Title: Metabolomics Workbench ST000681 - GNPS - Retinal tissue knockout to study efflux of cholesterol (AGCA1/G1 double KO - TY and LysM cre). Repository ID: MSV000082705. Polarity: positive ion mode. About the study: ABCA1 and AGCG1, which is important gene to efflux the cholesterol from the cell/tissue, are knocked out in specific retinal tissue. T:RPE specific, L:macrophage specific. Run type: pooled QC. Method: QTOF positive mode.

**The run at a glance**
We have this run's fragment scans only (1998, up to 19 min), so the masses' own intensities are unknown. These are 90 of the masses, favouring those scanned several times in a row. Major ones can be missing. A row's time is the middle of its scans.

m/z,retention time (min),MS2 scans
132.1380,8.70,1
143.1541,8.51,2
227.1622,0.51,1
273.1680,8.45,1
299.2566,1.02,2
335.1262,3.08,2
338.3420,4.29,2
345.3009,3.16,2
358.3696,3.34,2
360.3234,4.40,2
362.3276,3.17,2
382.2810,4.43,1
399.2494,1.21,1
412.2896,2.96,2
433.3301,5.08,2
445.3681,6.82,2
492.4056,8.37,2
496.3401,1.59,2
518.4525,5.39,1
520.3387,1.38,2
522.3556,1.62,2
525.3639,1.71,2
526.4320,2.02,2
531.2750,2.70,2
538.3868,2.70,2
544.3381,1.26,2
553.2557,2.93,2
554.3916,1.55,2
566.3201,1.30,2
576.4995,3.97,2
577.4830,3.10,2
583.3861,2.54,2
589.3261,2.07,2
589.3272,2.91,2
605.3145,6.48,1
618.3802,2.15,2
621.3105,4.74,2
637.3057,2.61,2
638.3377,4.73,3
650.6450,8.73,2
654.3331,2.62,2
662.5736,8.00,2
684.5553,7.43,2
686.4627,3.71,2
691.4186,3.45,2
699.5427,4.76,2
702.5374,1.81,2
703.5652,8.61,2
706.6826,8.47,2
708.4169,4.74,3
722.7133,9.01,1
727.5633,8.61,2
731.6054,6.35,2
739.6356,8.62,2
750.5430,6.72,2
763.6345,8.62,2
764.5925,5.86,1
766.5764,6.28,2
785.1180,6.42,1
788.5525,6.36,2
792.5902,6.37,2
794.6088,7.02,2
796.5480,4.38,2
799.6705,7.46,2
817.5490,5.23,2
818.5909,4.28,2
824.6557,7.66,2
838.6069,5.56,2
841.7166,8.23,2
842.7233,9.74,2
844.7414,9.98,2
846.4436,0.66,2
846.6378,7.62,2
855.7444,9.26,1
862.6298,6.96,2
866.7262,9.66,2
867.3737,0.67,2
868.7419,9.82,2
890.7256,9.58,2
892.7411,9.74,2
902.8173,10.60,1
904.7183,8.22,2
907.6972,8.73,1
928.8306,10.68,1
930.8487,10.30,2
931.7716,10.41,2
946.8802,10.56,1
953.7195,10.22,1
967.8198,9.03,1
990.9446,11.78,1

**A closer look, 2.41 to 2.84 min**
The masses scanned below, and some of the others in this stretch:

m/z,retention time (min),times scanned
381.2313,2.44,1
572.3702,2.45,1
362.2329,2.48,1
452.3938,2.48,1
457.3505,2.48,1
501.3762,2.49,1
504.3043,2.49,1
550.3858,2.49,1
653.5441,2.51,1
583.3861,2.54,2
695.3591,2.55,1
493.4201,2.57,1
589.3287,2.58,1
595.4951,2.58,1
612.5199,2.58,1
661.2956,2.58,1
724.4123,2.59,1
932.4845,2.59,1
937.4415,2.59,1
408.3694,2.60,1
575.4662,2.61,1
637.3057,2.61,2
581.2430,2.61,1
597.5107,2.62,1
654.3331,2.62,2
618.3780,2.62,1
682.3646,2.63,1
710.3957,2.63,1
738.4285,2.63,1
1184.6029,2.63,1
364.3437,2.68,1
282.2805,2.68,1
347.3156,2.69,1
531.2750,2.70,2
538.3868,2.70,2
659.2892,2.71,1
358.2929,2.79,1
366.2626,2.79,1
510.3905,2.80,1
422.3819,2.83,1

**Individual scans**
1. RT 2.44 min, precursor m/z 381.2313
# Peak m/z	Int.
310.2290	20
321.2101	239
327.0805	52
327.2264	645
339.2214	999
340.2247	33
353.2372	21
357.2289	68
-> Losses from the precursor: C2H2O to 339.2214, C2H4O2 to 321.2101. Formula: undetermined. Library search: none.

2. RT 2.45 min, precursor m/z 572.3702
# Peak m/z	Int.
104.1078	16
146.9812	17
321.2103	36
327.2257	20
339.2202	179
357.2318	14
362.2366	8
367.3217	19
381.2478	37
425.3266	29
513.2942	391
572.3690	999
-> Likely the lipid LPC 20:1 (C28H56NO7P, [M+Na]+). Another ion of the same compound would help confirm this.
Peak formulas, by exact mass:
- m/z 572.3690 precursor
- m/z 513.2942 C25H47NaO7P+ (loss of C3H9N)
- m/z 367.3217 C23H43O3+
- m/z 146.9812 C2H5NaO4P+
- m/z 104.1078 C5H14NO+

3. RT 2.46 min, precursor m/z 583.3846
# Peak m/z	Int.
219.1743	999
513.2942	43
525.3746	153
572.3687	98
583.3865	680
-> Tentative composition C33H51N4O5+.
Structure candidates for C33H47N3O5 [M+NH4]+, most likely first:
- CC(C)(C)c1cc(Cn2c(=O)[nH]c(=O)n(Cc3cc(C(C)(C)C)c(O)c(C(C)(C)C)c3)c2=O)cc(C(C)(C)C)c1O: 0.46
- not listed: 0.54
Peak formulas, by exact mass:
- m/z 583.3865 precursor
- m/z 219.1743 C15H23O+

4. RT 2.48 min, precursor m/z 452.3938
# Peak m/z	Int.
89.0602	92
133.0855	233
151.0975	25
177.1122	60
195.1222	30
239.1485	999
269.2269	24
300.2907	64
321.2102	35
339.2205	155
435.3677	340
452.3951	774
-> Likely formula C24H50O6 ([M+NH4]+, ion C24H54NO6+). Class: Organooxygen compounds.
Structure candidates for C24H50O6 [M+NH4]+, most likely first:
- CCCCCCCCCCCCCCOCCOCCOCCOCCOCCO: 0.43
- CCCCCCCCCCCCC(C)OCCOCCOCCOCCOCCO (in silico): 0.05
- not listed: 0.52
Peak formulas, by exact mass:
- m/z 452.3951 precursor
- m/z 435.3677 C24H51O6+ (loss of NH3)
- m/z 239.1485 C10H23O6+

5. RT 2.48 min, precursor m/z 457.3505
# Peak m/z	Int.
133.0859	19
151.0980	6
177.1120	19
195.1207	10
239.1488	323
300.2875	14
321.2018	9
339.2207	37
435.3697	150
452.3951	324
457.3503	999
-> Comes out with scan 4, and together they fit one molecule, C24H50O6, as [M+NH4]+ there and [M+Na]+ here. So this ion is probably C24H50NaO6+.

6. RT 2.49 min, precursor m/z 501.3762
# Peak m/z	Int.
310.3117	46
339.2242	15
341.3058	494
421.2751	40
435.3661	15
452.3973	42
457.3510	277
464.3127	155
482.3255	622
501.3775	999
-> Tentative composition C26H54NaO7+. A better scan would help confirm this.

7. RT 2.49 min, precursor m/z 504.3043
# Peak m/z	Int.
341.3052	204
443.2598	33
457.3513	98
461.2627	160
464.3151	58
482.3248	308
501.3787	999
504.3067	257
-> Tentative composition C23H48NNaO7P+. A better scan would help confirm this. Some main peaks are unassigned, so the spectrum may be mixed.

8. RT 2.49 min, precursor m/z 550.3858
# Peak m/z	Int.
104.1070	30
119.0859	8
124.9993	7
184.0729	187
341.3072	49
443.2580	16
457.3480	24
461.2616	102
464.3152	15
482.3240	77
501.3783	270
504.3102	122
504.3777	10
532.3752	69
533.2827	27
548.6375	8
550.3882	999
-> Elutes with scan 2, and the two masses fit one molecule, C28H56NO7P, as [M+Na]+ there and [M+H]+ here. Lipid: LPC 20:1 (C28H56NO7P, [M+H]+).
Peak formulas, by exact mass:
- m/z 550.3882 precursor
- m/z 532.3752 C28H55NO6P+ (loss of H2O)
- m/z 482.3240 C23H49NO7P+ (loss of C5H8)
- m/z 464.3152 C23H47NO6P+ (loss of C5H10O)
- m/z 184.0729 C5H15NO4P+
- m/z 104.1070 C5H14NO+

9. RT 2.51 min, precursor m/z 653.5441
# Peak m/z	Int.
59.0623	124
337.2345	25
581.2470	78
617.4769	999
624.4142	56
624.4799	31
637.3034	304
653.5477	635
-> Tentative composition C38H73N2O6+. Another ion of the same compound would help confirm this. Some main peaks are unassigned, so the spectrum may be mixed.

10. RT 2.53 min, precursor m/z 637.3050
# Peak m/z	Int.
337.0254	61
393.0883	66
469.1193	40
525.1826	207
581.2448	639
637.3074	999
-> Tentative composition C33H51O8P2+. Another ion of the same compound would help confirm this.
Peak formulas, by exact mass:
- m/z 637.3074 precursor
- m/z 581.2448 C29H43O8P2+ (loss of C4H8)
- m/z 525.1826 C25H35O8P2+ (loss of C8H16)
- m/z 469.1193 C21H27O8P2+ (loss of C12H24)
- m/z 393.0883 C15H23O8P2+

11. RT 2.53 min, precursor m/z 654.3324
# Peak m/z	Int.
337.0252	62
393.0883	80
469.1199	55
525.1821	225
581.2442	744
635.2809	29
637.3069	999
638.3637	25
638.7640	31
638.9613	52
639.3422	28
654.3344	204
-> [M+NH4]+ of C33H50O8P2; best candidate, uncertain: CC(C)(C)c1ccc(OP2(=O)OCC3(CO2)COP(=O)(Oc2ccc(C(C)(C)C)cc2C(C)(C)C)OC3)c(C(C)(C)C)c1.
Structure candidates for C33H50O8P2 [M+NH4]+, most likely first:
- CC(C)(C)c1ccc(OP2(=O)OCC3(CO2)COP(=O)(Oc2ccc(C(C)(C)C)cc2C(C)(C)C)OC3)c(C(C)(C)C)c1: 0.63
- not listed: 0.37
Peak formulas, by exact mass:
- m/z 654.3344 precursor
- m/z 637.3069 C33H51O8P2+ (loss of NH3)
- m/z 581.2442 C29H43O8P2+ (loss of C4H11N)
- m/z 525.1821 C25H35O8P2+ (loss of C8H19N)
- m/z 469.1199 C21H27O8P2+ (loss of C12H27N)

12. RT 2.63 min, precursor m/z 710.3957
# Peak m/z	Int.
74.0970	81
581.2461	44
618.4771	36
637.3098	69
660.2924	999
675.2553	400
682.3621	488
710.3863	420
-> Losses from the precursor: C2H4 to 682.3621. Low-mass fragments fit 74.0970 C4H12N+. Formula: undetermined. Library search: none.

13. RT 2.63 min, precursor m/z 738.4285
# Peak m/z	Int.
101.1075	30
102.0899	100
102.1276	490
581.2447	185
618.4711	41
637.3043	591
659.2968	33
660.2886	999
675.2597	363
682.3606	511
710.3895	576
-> Losses from the precursor: C4H8 to 682.3606. Low-mass fragments fit 102.1276 C6H16N+. Formula: undetermined. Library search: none.

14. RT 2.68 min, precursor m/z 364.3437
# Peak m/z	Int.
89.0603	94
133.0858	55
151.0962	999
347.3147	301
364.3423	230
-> [M+NH4]+ of C20H42O4; probably 2-[2-(2-tetradecoxyethoxy)ethoxy]ethanol, CCCCCCCCCCCCCCOCCOCCOCCO or a near isomer. Class: Organooxygen compounds.
Peak formulas, by exact mass:
- m/z 364.3423 precursor
- m/z 347.3147 C20H43O4+ (loss of NH3)
- m/z 151.0962 C6H15O4+

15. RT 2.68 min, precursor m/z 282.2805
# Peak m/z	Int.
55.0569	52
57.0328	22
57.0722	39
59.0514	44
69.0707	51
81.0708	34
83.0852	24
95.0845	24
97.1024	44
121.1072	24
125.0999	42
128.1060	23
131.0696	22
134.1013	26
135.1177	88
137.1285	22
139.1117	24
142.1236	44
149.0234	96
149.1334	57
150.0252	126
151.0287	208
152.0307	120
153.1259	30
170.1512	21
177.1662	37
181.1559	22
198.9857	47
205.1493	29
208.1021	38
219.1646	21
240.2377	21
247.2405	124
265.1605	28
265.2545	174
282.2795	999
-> Tentative composition C18H36NO+.

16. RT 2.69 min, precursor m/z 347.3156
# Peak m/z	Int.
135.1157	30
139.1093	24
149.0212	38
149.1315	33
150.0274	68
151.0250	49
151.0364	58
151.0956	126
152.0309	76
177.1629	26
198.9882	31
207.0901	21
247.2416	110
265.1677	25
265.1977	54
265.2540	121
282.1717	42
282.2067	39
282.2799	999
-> Elutes with scan 14, and the two masses fit one molecule, C20H42O4, as [M+NH4]+ there and [M+H]+ here. The ion is then C20H43O4+.

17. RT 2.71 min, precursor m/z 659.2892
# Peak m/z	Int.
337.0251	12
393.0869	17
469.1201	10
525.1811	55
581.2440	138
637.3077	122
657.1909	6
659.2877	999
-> Tentative composition C33H50NaO8P2+.
Structure candidates for C33H50O8P2 [M+Na]+, most likely first:
- CC(C)(C)c1ccc(OP2(=O)OCC3(CO2)COP(=O)(Oc2ccc(C(C)(C)C)cc2C(C)(C)C)OC3)c(C(C)(C)C)c1: 0.48
- not listed: 0.52
Peak formulas, by exact mass:
- m/z 659.2877 precursor
- m/z 581.2440 C29H43O8P2+ (loss of C4H7Na)
- m/z 525.1811 C25H35O8P2+ (loss of C8H15Na)
- m/z 469.1201 C21H27O8P2+ (loss of C12H23Na)

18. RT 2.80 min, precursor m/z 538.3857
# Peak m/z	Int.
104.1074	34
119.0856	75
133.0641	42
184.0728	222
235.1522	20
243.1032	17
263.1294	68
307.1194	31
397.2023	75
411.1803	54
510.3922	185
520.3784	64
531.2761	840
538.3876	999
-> Composition C27H57NO7P+; not identified further.

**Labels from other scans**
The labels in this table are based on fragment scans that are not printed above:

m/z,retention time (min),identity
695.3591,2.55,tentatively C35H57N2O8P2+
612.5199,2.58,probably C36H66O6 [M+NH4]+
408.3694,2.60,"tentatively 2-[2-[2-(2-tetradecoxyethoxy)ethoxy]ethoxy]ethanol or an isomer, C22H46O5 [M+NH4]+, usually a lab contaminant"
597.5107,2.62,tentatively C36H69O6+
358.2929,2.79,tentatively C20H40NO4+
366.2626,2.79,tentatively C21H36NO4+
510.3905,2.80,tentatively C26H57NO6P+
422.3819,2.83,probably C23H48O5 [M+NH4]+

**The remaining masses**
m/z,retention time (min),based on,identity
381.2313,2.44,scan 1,unassigned
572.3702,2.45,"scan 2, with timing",probably [M+Na]+ of the molecule that gives 550.3858 (LPC 20:1)
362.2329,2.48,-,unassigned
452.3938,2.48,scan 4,probably C24H50O6 [M+NH4]+
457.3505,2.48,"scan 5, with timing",probably [M+Na]+ of the molecule that gives 452.3938 (C24H50O6)
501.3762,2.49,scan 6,tentatively C26H54NaO7+
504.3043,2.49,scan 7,tentatively C23H48NNaO7P+ (the spectrum may be mixed)
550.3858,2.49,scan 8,"LPC 20:1, C28H56NO7P [M+H]+"
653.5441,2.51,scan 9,tentatively C38H73N2O6+ (the spectrum may be mixed)
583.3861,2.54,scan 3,tentatively C33H51N4O5+
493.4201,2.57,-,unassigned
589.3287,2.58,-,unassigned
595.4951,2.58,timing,probably [M+H]+ of the molecule that gives 612.5199 (C36H66O6)
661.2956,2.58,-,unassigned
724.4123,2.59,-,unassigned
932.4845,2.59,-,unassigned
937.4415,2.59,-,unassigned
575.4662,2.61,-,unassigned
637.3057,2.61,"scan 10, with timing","probably [M+H]+ of the molecule that gives 654.3331 (C33H50O8P2), usually a lab contaminant"
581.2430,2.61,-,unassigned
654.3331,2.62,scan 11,"tentatively CC(C)(C)c1ccc(OP2(=O)OCC3(CO2)COP(=O)(Oc2ccc(C(C)(C)C)cc2C(C)(C)C)OC3)c(C(C)(C)C)c1, C33H50O8P2 [M+NH4]+, usually a lab contaminant"
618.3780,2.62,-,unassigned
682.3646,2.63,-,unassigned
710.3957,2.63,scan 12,unassigned
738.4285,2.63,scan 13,unassigned
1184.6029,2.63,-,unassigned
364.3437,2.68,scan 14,"likely 2-[2-(2-tetradecoxyethoxy)ethoxy]ethanol or an isomer, C20H42O4 [M+NH4]+, usually a lab contaminant"
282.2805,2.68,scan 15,tentatively C18H36NO+
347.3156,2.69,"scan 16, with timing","probably [M+H]+ of the molecule that gives 364.3437 (likely 2-[2-(2-tetradecoxyethoxy)ethoxy]ethanol or an isomer), usually a lab contaminant"
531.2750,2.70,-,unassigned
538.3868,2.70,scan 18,probably C27H57NO7P+
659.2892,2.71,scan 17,tentatively C33H50NaO8P2+

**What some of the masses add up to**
- At 2.48 min, 2 masses probably come from one molecule, C24H50O6: 452.3938 [M+NH4]+ and 457.3505 [M+Na]+.
- At 2.49 min, 2 masses probably come from one molecule, LPC 20:1 (C28H56NO7P): 550.3858 [M+H]+ and 572.3702 [M+Na]+.
- At 2.58 min, 2 masses probably come from one molecule, C36H66O6: 612.5199 [M+NH4]+ and 595.4951 [M+H]+.
- At 2.62 min, 2 masses probably come from one molecule, tentatively CC(C)(C)c1ccc(OP2(=O)OCC3(CO2)COP(=O)(Oc2ccc(C(C)(C)C)cc2C(C)(C)C)OC3)c(C(C)(C)C)c1 (C33H50O8P2), usually a lab contaminant: 654.3331 [M+NH4]+ and 637.3057 [M+H]+.
- At 2.68 min, 2 masses probably come from one molecule, likely 2-[2-(2-tetradecoxyethoxy)ethoxy]ethanol or an isomer (C20H42O4), usually a lab contaminant: 364.3437 [M+NH4]+ and 347.3156 [M+H]+.